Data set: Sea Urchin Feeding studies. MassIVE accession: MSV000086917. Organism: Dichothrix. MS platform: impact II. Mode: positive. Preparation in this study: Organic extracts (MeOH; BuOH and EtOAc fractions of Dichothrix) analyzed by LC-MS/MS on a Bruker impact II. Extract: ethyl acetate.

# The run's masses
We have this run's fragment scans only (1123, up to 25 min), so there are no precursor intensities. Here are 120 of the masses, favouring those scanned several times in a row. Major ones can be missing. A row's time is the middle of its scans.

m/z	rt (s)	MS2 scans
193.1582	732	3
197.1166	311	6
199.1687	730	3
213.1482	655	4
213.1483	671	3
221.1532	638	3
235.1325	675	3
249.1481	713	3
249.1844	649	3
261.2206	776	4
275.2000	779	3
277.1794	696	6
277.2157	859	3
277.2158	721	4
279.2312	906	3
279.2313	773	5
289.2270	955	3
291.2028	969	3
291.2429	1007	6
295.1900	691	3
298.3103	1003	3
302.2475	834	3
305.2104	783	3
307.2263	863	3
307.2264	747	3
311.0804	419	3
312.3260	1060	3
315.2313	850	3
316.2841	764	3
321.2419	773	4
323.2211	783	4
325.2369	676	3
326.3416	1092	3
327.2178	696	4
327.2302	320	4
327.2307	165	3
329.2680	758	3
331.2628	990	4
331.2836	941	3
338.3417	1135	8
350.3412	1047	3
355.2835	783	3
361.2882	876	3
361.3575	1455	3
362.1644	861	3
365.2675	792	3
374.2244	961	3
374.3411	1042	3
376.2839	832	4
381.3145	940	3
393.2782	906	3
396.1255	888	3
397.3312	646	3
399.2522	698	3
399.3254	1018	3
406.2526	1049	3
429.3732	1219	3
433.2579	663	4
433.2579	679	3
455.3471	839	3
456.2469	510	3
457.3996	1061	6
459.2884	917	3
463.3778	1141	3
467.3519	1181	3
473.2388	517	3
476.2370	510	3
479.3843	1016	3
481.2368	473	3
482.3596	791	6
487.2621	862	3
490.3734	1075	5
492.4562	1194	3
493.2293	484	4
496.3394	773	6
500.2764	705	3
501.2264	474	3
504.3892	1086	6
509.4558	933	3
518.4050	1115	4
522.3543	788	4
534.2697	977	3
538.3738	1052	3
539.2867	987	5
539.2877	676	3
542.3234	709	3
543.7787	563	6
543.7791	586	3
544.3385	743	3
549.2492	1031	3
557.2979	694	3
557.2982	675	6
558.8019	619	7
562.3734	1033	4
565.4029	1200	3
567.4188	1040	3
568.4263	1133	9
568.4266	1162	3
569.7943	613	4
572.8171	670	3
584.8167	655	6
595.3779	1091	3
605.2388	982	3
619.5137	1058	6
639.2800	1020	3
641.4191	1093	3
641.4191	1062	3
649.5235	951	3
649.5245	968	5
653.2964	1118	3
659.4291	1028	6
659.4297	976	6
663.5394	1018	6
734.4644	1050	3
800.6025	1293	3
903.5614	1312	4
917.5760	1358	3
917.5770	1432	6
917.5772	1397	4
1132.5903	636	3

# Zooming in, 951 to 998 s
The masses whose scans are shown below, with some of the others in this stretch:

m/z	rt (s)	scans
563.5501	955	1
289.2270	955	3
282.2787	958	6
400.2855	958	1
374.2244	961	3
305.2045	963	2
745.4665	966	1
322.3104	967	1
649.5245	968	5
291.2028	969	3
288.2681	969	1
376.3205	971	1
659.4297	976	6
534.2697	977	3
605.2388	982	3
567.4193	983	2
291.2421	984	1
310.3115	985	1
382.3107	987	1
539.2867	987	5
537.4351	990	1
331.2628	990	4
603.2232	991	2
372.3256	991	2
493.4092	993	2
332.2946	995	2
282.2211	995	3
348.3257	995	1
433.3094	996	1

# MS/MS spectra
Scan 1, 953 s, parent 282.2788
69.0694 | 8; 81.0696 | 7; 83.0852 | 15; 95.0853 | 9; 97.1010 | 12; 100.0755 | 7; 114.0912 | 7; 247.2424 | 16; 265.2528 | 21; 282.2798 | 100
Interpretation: Composition C18H36NO+; not identified further. (p = 1.00). Likely class: Fatty Acyls.
Annotated peaks: 282.2798: C18H36NO+ precursor; 265.2528: C18H33O+; 247.2424: C18H31+; 114.0912: C6H12NO+; 100.0755: C5H10NO+; 97.1010: C7H13+; 95.0853: C7H11+; 83.0852: C6H11+; 81.0696: C6H9+; 69.0694: C5H9+

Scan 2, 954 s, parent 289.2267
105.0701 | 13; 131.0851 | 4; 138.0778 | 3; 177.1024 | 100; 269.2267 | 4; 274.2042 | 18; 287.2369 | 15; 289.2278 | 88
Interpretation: Composition C18H29N2O+; not identified further. (p = 0.96).
Annotated peaks: 289.2278: C18H29N2O+ precursor; 274.2042: C17H26N2O+•; 177.1024: C10H13N2O+; 131.0851: C10H11+; 105.0701: C8H9+

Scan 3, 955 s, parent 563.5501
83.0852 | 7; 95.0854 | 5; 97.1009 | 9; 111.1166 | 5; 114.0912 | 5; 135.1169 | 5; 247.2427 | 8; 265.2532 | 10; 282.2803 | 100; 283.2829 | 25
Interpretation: Composition C36H71N2O2+; not identified further.

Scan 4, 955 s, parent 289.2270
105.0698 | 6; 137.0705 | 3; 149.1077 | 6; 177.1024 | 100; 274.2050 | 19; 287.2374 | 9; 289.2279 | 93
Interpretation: Composition C18H29N2O+; not identified further. (p = 0.96).
Annotated peaks: 289.2279: C18H29N2O+ precursor; 177.1024: C10H13N2O+; 149.1077: C9H13N2+; 105.0698: C8H9+

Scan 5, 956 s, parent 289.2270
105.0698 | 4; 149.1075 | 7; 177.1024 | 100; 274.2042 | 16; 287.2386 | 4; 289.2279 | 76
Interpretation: Composition C18H29N2O+; not identified further. (p = 0.96).
Annotated peaks: 289.2279: C18H29N2O+ precursor; 274.2042: C17H26N2O+•; 177.1024: C10H13N2O+; 149.1075: C9H13N2+; 105.0698: C8H9+

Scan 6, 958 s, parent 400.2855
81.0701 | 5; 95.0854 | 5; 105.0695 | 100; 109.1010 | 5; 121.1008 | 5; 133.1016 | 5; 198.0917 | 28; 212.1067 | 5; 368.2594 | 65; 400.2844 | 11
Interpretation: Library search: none. No formula scored well. Neutral losses: CH4O to 368.2594. Low-mass fragments fit 105.0695 C8H9+, 95.0854 C7H11+, 81.0701 C6H9+.

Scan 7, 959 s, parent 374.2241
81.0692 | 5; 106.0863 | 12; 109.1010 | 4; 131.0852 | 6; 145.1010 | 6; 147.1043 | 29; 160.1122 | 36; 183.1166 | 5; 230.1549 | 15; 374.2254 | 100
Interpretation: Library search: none. No formula scored well. Low-mass fragments fit 160.1122 C11H14N+, 145.1010 C11H13+, 131.0852 C10H11+, 109.1010 C8H13+, 106.0863 C4H12NO2+, 81.0692 C6H9+.

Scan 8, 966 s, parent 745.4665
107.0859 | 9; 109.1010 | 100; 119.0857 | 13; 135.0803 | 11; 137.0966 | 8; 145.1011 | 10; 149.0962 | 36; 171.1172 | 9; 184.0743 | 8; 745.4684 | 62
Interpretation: C46H65O8+; most likely C46H64O8 as [M+H]+. No structure assigned. (p = 0.76). Likely class: Prenol lipids.
Chance of each structure for C46H64O8 [M+H]+: CCCC(=O)OCC(C=C=C1C(C)(C)CC(OC(C)=O)CC1(C)O)=CC=CC(C)=CC=CC=C(C)C=CC=C(C)C(=O)CC12OC1(C)CC(O)CC2(C)C: 20%; CCCC(=O)OCC(=CC=CC(C)=CC=CC=C(C)C=CC=C(C)C=C=C1C(C)(C)CC(OC(C)=O)CC1(C)O)C(=O)CC12OC1(C)CC(O)CC2(C)C: 6%; none of these: 74%
Annotated peaks: 745.4684: C46H65O8+ precursor; 171.1172: C13H15+; 149.0962: C10H13O+; 145.1011: C11H13+; 137.0966: C9H13O+; 135.0803: C9H11O+; 119.0857: C9H11+; 109.1010: C8H13+; 107.0859: C8H11+

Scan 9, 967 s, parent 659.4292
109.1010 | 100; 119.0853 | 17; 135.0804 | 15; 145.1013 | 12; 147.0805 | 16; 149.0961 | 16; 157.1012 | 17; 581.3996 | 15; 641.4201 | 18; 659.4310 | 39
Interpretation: [M+H]+ of Fucoxanthin (C42H58O6); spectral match. CC(=O)OC1CC(C)(C)C(=C=CC(C)=CC=CC(C)=CC=CC=C(C)C=CC=C(C)C(=O)CC23OC2(C)CC(O)CC3(C)C)C(C)(O)C1. Compound class: Lipids and lipid-like molecules / Prenol lipids.
Annotated peaks: 659.4310: C42H59O6+ precursor; 157.1012: C12H13+; 149.0961: C10H13O+; 147.0805: C10H11O+; 145.1013: C11H13+; 135.0804: C9H11O+; 119.0853: C9H11+; 109.1010: C8H13+

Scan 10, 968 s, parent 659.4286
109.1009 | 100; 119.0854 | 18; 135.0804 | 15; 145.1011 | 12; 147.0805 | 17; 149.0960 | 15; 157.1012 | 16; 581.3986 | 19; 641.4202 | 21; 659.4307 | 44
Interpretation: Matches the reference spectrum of Fucoxanthin. Formula C42H58O6, ion [M+H]+, structure CC(=O)OC1CC(C)(C)C(=C=CC(C)=CC=CC(C)=CC=CC=C(C)C=CC=C(C)C(=O)CC23OC2(C)CC(O)CC3(C)C)C(C)(O)C1. Belongs to Prenol lipids.
Annotated peaks: 659.4307: C42H59O6+ precursor; 157.1012: C12H13+; 149.0960: C10H13O+; 147.0805: C10H11O+; 145.1011: C11H13+; 135.0804: C9H11O+; 119.0854: C9H11+; 109.1009: C8H13+

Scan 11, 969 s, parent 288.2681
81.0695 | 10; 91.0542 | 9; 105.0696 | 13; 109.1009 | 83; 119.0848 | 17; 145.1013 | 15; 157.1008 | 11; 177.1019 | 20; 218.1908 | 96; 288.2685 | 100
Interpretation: Best ion formula, uncertain: C20H34N+. (p = 0.88).
Annotated peaks: 288.2685: C20H34N+ precursor; 157.1008: C12H13+; 145.1013: C11H13+; 119.0848: C9H11+; 109.1009: C8H13+; 105.0696: C8H9+; 91.0542: C7H7+; 81.0695: C6H9+

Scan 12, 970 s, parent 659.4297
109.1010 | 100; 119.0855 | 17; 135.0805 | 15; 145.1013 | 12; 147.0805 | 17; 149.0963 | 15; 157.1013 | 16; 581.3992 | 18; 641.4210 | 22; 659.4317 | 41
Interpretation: Putatively Fucoxanthin (C42H58O6, [M+H]+): CC1(C)CC(OC(C)=O)CC(C)(O)C1=C=CC(C)=CC=CC(C)=CC=CC=C(C)C=CC=C(C)C(=O)CC12OC1(C)CC(O)CC2(C)C.
Annotated peaks: 659.4317: C42H59O6+ precursor; 157.1013: C12H13+; 149.0963: C10H13O+; 147.0805: C10H11O+; 145.1013: C11H13+; 135.0805: C9H11O+; 119.0855: C9H11+; 109.1010: C8H13+

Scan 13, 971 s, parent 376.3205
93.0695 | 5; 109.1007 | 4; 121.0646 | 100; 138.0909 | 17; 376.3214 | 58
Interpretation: [M+H]+ of C24H41NO2; probably N-[2-(4-hydroxyphenyl)ethyl]hexadecanamide, CCCCCCCCCCCCCCCC(=O)NCCc1ccc(O)cc1 or a near isomer. (p = 0.85). Likely class: Phenols.
Chance of each structure for C24H41NO2 [M+H]+: N-[2-(4-hydroxyphenyl)ethyl]hexadecanamide, CCCCCCCCCCCCCCCC(=O)NCCc1ccc(O)cc1: 49%; none of these: 51%
Annotated peaks: 376.3214: C24H42NO2+ precursor; 138.0909: C8H12NO+; 121.0646: C8H9O+; 109.1007: C8H13+; 93.0695: C7H9+

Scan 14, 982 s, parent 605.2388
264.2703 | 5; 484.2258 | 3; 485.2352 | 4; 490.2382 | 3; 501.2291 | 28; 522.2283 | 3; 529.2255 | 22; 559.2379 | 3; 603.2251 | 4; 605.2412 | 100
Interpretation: Best ion formula, uncertain: C35H33N4O6+.

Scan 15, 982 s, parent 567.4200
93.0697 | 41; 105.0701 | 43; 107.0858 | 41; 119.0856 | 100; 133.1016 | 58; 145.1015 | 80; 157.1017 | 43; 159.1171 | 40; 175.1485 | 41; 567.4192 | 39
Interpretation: C40H55O2+; most likely C40H54O2 as [M+H]+. No structure assigned. (p = 0.83). Likely class: Prenol lipids.
Annotated peaks: 567.4192: C40H55O2+ precursor; 175.1485: C13H19+; 159.1171: C12H15+; 145.1015: C11H13+; 133.1016: C10H13+; 119.0856: C9H11+; 107.0858: C8H11+; 105.0701: C8H9+; 93.0697: C7H9+

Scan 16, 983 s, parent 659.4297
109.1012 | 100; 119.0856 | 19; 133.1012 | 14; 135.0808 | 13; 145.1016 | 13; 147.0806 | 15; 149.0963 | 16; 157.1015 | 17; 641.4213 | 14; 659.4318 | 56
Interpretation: Fucoxanthin, C42H58O6, [M+H]+, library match (level 2). SMILES CC(=CC=CC(C)=CC=CC=C(C)C=CC=C(C)C=C=C1C(C)(C)CC(OC(C)=O)CC1(C)O)C(=O)CC12OC1(C)CC(O)CC2(C)C.
Annotated peaks: 659.4318: C42H59O6+ precursor; 157.1015: C12H13+; 149.0963: C10H13O+; 147.0806: C10H11O+; 145.1016: C11H13+; 135.0808: C9H11O+; 133.1012: C10H13+; 119.0856: C9H11+; 109.1012: C8H13+

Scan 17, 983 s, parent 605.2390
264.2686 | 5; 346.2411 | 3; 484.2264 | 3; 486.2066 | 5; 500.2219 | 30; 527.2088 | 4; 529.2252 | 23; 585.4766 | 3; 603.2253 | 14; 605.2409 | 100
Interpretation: C35H33N4O6+; most likely C35H32N4O6 as [M+H]+. No structure assigned.

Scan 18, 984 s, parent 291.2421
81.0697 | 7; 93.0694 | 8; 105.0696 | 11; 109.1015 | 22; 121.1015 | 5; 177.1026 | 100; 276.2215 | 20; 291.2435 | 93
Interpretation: Composition C18H31N2O+; not identified further. (p = 0.94).
Annotated peaks: 291.2435: C18H31N2O+ precursor; 177.1026: C10H13N2O+; 121.1015: C9H13+; 109.1015: C8H13+; 105.0696: C8H9+; 93.0694: C7H9+; 81.0697: C6H9+

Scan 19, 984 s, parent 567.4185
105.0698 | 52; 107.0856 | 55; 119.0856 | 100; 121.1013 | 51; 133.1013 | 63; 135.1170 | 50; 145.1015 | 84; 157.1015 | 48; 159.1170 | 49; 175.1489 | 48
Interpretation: C40H55O2+; most likely C40H54O2 as [M+H]+. No structure assigned. (p = 0.84). Likely class: Prenol lipids.
Annotated peaks: 159.1170: C12H15+; 157.1015: C12H13+; 145.1015: C11H13+; 135.1170: C10H15+; 133.1013: C10H13+; 121.1013: C9H13+; 119.0856: C9H11+; 107.0856: C8H11+; 105.0698: C8H9+

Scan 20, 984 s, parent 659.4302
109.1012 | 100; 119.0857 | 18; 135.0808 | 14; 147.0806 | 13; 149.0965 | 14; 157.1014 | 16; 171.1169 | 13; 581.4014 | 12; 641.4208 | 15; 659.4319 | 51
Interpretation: [M+H]+, C42H58O6, CC(=O)OC1CC(C)(C)C(=C=CC(C)=CC=CC(C)=CC=CC=C(C)C=CC=C(C)C(=O)CC23OC2(C)CC(O)CC3(C)C)C(C)(O)C1, Fucoxanthin [level 2].
Annotated peaks: 659.4319: C42H59O6+ precursor; 171.1169: C13H15+; 157.1014: C12H13+; 149.0965: C10H13O+; 147.0806: C10H11O+; 135.0808: C9H11O+; 119.0857: C9H11+; 109.1012: C8H13+

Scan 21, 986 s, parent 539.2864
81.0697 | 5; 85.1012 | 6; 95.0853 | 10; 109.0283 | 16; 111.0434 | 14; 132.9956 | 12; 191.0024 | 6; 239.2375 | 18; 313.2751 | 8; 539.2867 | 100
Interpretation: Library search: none. No formula scored well. Low-mass fragments fit 109.0283 C6H5O2+, 95.0853 C7H11+, 85.1012 C6H13+, 81.0697 C6H9+.

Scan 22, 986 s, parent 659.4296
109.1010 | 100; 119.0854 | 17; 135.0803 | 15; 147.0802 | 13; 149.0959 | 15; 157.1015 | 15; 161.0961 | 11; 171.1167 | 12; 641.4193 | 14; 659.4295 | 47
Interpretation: Fucoxanthin, C42H58O6, [M+H]+, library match (level 2). SMILES CC(=O)OC1CC(C)(C)C(=C=CC(C)=CC=CC(C)=CC=CC=C(C)C=CC=C(C)C(=O)CC23OC2(C)CC(O)CC3(C)C)C(C)(O)C1.
Annotated peaks: 659.4295: C42H59O6+ precursor; 171.1167: C13H15+; 161.0961: C11H13O+; 157.1015: C12H13+; 149.0959: C10H13O+; 147.0802: C10H11O+; 135.0803: C9H11O+; 119.0854: C9H11+; 109.1010: C8H13+

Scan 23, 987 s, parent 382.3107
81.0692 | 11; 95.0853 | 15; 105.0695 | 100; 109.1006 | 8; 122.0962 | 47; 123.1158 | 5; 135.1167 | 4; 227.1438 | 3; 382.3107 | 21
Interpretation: C26H40NO+; most likely C26H39NO as [M+H]+. No structure assigned. (p = 0.95).
Annotated peaks: 382.3107: C26H40NO+ precursor; 123.1158: C9H15+; 122.0962: C8H12N+; 109.1006: C8H13+; 105.0695: C8H9+; 95.0853: C7H11+; 81.0692: C6H9+

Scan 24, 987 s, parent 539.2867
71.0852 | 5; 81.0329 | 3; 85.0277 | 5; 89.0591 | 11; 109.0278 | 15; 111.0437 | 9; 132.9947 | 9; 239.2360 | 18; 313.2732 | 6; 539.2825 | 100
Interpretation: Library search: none. No formula scored well. Low-mass fragments fit 111.0437 C6H7O2+, 109.0278 C6H5O2+, 89.0591 C4H9O2+, 85.0277 C4H5O2+, 71.0852 C5H11+.

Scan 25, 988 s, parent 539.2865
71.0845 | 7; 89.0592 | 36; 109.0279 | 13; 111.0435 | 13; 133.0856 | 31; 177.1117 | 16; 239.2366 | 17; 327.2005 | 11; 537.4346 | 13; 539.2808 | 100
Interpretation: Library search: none. No formula scored well. Low-mass fragments fit 133.0856 C6H13O3+, 111.0435 C6H7O2+, 109.0279 C6H5O2+, 89.0592 C4H9O2+.

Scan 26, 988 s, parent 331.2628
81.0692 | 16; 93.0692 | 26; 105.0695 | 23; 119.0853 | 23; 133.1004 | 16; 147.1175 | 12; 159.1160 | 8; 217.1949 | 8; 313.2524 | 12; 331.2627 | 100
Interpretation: Composition C22H35O2+; not identified further. (p = 1.00).
Annotated peaks: 331.2627: C22H35O2+ precursor; 313.2524: C22H33O+; 217.1949: C16H25+; 159.1160: C12H15+; 133.1004: C10H13+; 119.0853: C9H11+; 105.0695: C8H9+; 93.0692: C7H9+; 81.0692: C6H9+

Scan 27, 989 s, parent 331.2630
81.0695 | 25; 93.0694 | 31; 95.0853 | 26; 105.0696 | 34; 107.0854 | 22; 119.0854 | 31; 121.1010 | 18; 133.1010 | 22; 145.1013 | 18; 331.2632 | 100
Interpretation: Composition C22H35O2+; not identified further. (p = 1.00). Likely class: Fatty Acyls.
Annotated peaks: 331.2632: C22H35O2+ precursor; 145.1013: C11H13+; 133.1010: C10H13+; 121.1010: C9H13+; 119.0854: C9H11+; 107.0854: C8H11+; 105.0696: C8H9+; 95.0853: C7H11+; 93.0694: C7H9+; 81.0695: C6H9+

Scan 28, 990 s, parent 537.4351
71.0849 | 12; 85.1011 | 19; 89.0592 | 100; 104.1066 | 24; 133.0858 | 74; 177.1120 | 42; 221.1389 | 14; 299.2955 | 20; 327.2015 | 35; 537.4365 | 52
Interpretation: C29H61O8+; most likely C29H60O8 as [M+H]+. No structure assigned. (p = 0.94). Likely class: Organooxygen compounds.
Chance of each structure for C29H60O8 [M+H]+: CCCCCCCCCCCCCCCOCCOCCOCCOCCOCCOCCOCCO: 37%; CC(C)CCCC(C)CCCC(C)CCOCCOCCOCCOCCOCCOCCOCCO: 3%; none of these: 60%
Annotated peaks: 537.4365: C29H61O8+ precursor; 327.2015: C14H31O8+; 85.1011: C6H13+; 71.0849: C5H11+

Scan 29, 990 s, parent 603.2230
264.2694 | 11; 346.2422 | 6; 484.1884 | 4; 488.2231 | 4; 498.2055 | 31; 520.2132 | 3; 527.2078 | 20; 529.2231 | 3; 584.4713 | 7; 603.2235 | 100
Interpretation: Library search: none. No formula scored well. Neutral losses: C2H2O3 to 529.2231.

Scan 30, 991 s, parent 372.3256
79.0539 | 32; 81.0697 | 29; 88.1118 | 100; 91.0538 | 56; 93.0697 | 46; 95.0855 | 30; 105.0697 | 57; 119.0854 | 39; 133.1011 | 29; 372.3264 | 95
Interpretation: Composition C25H42NO+; not identified further. (p = 1.00). Likely class: Fatty Acyls.
Chance of each structure: amylamine-C20:5, CCC=CCC=CCC=CCC=CCC=CCCCC(=O)NCCCCC as [M+H]+: 7%; CCCCCNC(=O)CCCC=CCC=CCC=CC=CC(O)CCCCC as [M+H-H2O]+ (in silico): 6%; none of these: 87%
Annotated peaks: 372.3264: C25H42NO+ precursor; 133.1011: C10H13+; 119.0854: C9H11+; 105.0697: C8H9+; 95.0855: C7H11+; 93.0697: C7H9+; 91.0538: C7H7+; 88.1118: C5H14N+; 81.0697: C6H9+; 79.0539: C6H7+

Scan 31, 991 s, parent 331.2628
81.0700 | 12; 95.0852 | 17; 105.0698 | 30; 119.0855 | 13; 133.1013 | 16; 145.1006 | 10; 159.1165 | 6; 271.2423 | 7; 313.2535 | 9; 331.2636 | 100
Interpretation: Composition C22H35O2+; not identified further. (p = 1.00).
Annotated peaks: 331.2636: C22H35O2+ precursor; 271.2423: C20H31+; 159.1165: C12H15+; 145.1006: C11H13+; 133.1013: C10H13+; 119.0855: C9H11+; 105.0698: C8H9+; 95.0852: C7H11+; 81.0700: C6H9+

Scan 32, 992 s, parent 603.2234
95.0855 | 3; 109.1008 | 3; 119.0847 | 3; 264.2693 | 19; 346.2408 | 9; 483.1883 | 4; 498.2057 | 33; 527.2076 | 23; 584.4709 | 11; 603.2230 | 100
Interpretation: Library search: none. No formula scored well. Low-mass fragments fit 119.0847 C9H11+, 109.1008 C8H13+, 95.0855 C7H11+.

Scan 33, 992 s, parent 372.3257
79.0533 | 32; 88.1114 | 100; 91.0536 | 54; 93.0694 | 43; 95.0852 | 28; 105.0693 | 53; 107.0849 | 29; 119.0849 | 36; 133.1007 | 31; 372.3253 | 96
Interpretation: Composition C25H42NO+; not identified further. (p = 1.00). Likely class: Fatty Acyls.
Chance of each structure: amylamine-C20:5, CCC=CCC=CCC=CCC=CCC=CCCCC(=O)NCCCCC as [M+H]+: 7%; CCCCCNC(=O)CCCC=CCC=CCC=CC=CC(O)CCCCC as [M+H-H2O]+ (in silico): 6%; none of these: 87%
Annotated peaks: 372.3253: C25H42NO+ precursor; 133.1007: C10H13+; 119.0849: C9H11+; 107.0849: C8H11+; 105.0693: C8H9+; 95.0852: C7H11+; 93.0694: C7H9+; 91.0536: C7H7+; 88.1114: C5H14N+; 79.0533: C6H7+

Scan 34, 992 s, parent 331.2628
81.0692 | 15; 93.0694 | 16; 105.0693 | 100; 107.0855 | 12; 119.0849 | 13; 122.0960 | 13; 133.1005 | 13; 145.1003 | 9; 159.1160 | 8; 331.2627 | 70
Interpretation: Composition C22H35O2+; not identified further. (p = 0.99).
Chance of each structure for C22H34O2 [M+H]+: C#CC1(O)CCC2C3CCC4CC(C)(O)CCC4(C)C3CCC21C: 24%; 23,24-dinor-9,10-seco-5,7,10(19)-cholatriene-1,3-diol, C=C1C(=CC=C2CCCC3(C)C2CCC3C(C)C)CC(O)CC1O: 6%; C#CC1(O)CCC2(C)C(CCC3C2CCC2(C)C3CCC2(C)O)C1: 5%; C#CC(O)C1CCC2C3CCC4CC(O)CCC4(C)C3CCC12C: 4%; none of these: 61%
Annotated peaks: 331.2627: C22H35O2+ precursor; 159.1160: C12H15+; 145.1003: C11H13+; 133.1005: C10H13+; 119.0849: C9H11+; 107.0855: C8H11+; 105.0693: C8H9+; 93.0694: C7H9+; 81.0692: C6H9+

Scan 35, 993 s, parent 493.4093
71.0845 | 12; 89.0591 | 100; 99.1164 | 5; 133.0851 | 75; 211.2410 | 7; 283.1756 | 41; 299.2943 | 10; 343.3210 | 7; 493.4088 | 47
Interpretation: Tentatively CCCCCCCCCCCCCCCOCCOCCOCCOCCOCCOCCO or a related isomer (C27H56O7, [M+H]+). (p = 0.51). Likely class: Organooxygen compounds.
Annotated peaks: 493.4088: C27H57O7+ precursor; 343.3210: C21H43O3+; 299.2943: C19H39O2+; 211.2410: C15H31+; 99.1164: C7H15+; 71.0845: C5H11+

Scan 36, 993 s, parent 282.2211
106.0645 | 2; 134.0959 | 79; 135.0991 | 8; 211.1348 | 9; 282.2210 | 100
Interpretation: Tentatively N-phenyl-4-(2,4,4-trimethylpentan-2-yl)aniline, CC(C)(C)CC(C)(C)c1ccc(Nc2ccccc2)cc1 (C20H27N, [M+H]+). (p = 0.58). Likely class: Benzene and substituted derivatives.
Chance of each structure for C20H27N [M+H]+: N-phenyl-4-(2,4,4-trimethylpentan-2-yl)aniline, CC(C)(C)CC(C)(C)c1ccc(Nc2ccccc2)cc1: 58%; DBDPA, CC(C)(C)c1ccc(Nc2ccc(C(C)(C)C)cc2)cc1: 10%; 4-(2-methylheptan-2-yl)-N-phenylaniline, CCCCCC(C)(C)c1ccc(Nc2ccccc2)cc1: 6%; none of these: 26%
Annotated peaks: 282.2210: C20H28N+ precursor; 211.1348: C15H17N+•; 134.0959: C9H12N+

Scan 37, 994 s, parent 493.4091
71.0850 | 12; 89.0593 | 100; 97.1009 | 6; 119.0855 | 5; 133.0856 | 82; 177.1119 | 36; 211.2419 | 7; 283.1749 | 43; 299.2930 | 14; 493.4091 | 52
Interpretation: C27H57O7+; most likely C27H56O7 as [M+H]+. No structure assigned. (p = 0.95).
Chance of each structure for C27H56O7 [M+H]+: CCCCCCCCCCCCCCCOCCOCCOCCOCCOCCOCCO: 45%; CC(C)CCCC(C)CCCC(C)CCOCCOCCOCCOCCOCCOCCO: 4%; none of these: 51%
Annotated peaks: 493.4091: C27H57O7+ precursor; 299.2930: C19H39O2+; 283.1749: C12H27O7+; 211.2419: C15H31+; 119.0855: C9H11+; 97.1009: C7H13+; 71.0850: C5H11+

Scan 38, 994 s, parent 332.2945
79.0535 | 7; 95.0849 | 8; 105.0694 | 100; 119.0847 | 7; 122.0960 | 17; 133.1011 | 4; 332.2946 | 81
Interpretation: C22H38NO+; most likely C22H37NO as [M+H]+. No structure assigned. (p = 0.97). Likely class: Fatty Acyls.
Annotated peaks: 332.2946: C22H38NO+ precursor; 133.1011: C10H13+; 122.0960: C8H12N+; 119.0847: C9H11+; 105.0694: C8H9+; 95.0849: C7H11+; 79.0535: C6H7+

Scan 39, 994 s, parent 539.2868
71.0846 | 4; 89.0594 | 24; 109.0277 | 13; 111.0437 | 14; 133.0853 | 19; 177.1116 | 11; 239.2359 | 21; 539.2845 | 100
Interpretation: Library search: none. No formula scored well. Low-mass fragments fit 133.0853 C6H13O3+, 111.0437 C6H7O2+, 89.0594 C4H9O2+.

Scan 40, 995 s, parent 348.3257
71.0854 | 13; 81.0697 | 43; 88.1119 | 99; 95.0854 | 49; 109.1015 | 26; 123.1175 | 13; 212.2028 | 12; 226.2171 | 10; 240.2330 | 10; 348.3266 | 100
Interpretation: Composition C23H42NO+; not identified further. (p = 1.00). Likely class: Fatty Acyls.
Annotated peaks: 348.3266: C23H42NO+ precursor; 109.1015: C8H13+; 95.0854: C7H11+; 88.1119: C5H14N+; 81.0697: C6H9+; 71.0854: C5H11+

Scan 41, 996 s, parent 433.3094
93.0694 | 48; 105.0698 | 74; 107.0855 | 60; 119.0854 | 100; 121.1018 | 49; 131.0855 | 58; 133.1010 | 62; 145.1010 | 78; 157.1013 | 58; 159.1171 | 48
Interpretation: Composition C30H41O2+; not identified further. (p = 0.99).
Annotated peaks: 159.1171: C12H15+; 157.1013: C12H13+; 145.1010: C11H13+; 133.1010: C10H13+; 131.0855: C10H11+; 119.0854: C9H11+; 107.0855: C8H11+; 105.0698: C8H9+; 93.0694: C7H9+

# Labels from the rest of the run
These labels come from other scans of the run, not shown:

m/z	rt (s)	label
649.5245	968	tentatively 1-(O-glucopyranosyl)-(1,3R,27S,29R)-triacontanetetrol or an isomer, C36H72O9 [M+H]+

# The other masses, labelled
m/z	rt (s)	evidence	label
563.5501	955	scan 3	probably C36H71N2O2+
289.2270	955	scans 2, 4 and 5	C18H29N2O+
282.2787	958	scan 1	C18H36NO+
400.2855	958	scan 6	no label
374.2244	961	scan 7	no label
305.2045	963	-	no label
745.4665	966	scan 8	probably C46H64O8 [M+H]+
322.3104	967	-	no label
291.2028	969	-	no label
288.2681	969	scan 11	tentatively C20H34N+
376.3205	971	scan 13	likely N-[2-(4-hydroxyphenyl)ethyl]hexadecanamide or an isomer, C24H41NO2 [M+H]+
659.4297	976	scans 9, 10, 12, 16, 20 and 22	putatively Fucoxanthin, C42H58O6 [M+H]+
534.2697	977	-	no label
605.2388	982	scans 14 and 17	probably C35H32N4O6 [M+H]+
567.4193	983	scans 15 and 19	probably C40H54O2 [M+H]+
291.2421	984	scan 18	C18H31N2O+
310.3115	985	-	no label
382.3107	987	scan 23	probably C26H39NO [M+H]+
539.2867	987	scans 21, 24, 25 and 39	no label
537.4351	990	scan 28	probably C29H60O8 [M+H]+
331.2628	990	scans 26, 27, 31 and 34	C22H35O2+
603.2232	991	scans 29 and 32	no label
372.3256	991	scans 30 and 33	C25H42NO+
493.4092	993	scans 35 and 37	tentatively CCCCCCCCCCCCCCCOCCOCCOCCOCCOCCOCCO or an isomer, C27H56O7 [M+H]+, usually a lab contaminant
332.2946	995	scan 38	probably C22H37NO [M+H]+
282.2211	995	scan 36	tentatively N-phenyl-4-(2,4,4-trimethylpentan-2-yl)aniline, C20H27N [M+H]+, usually a lab contaminant
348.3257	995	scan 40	C23H42NO+
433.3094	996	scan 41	C30H41O2+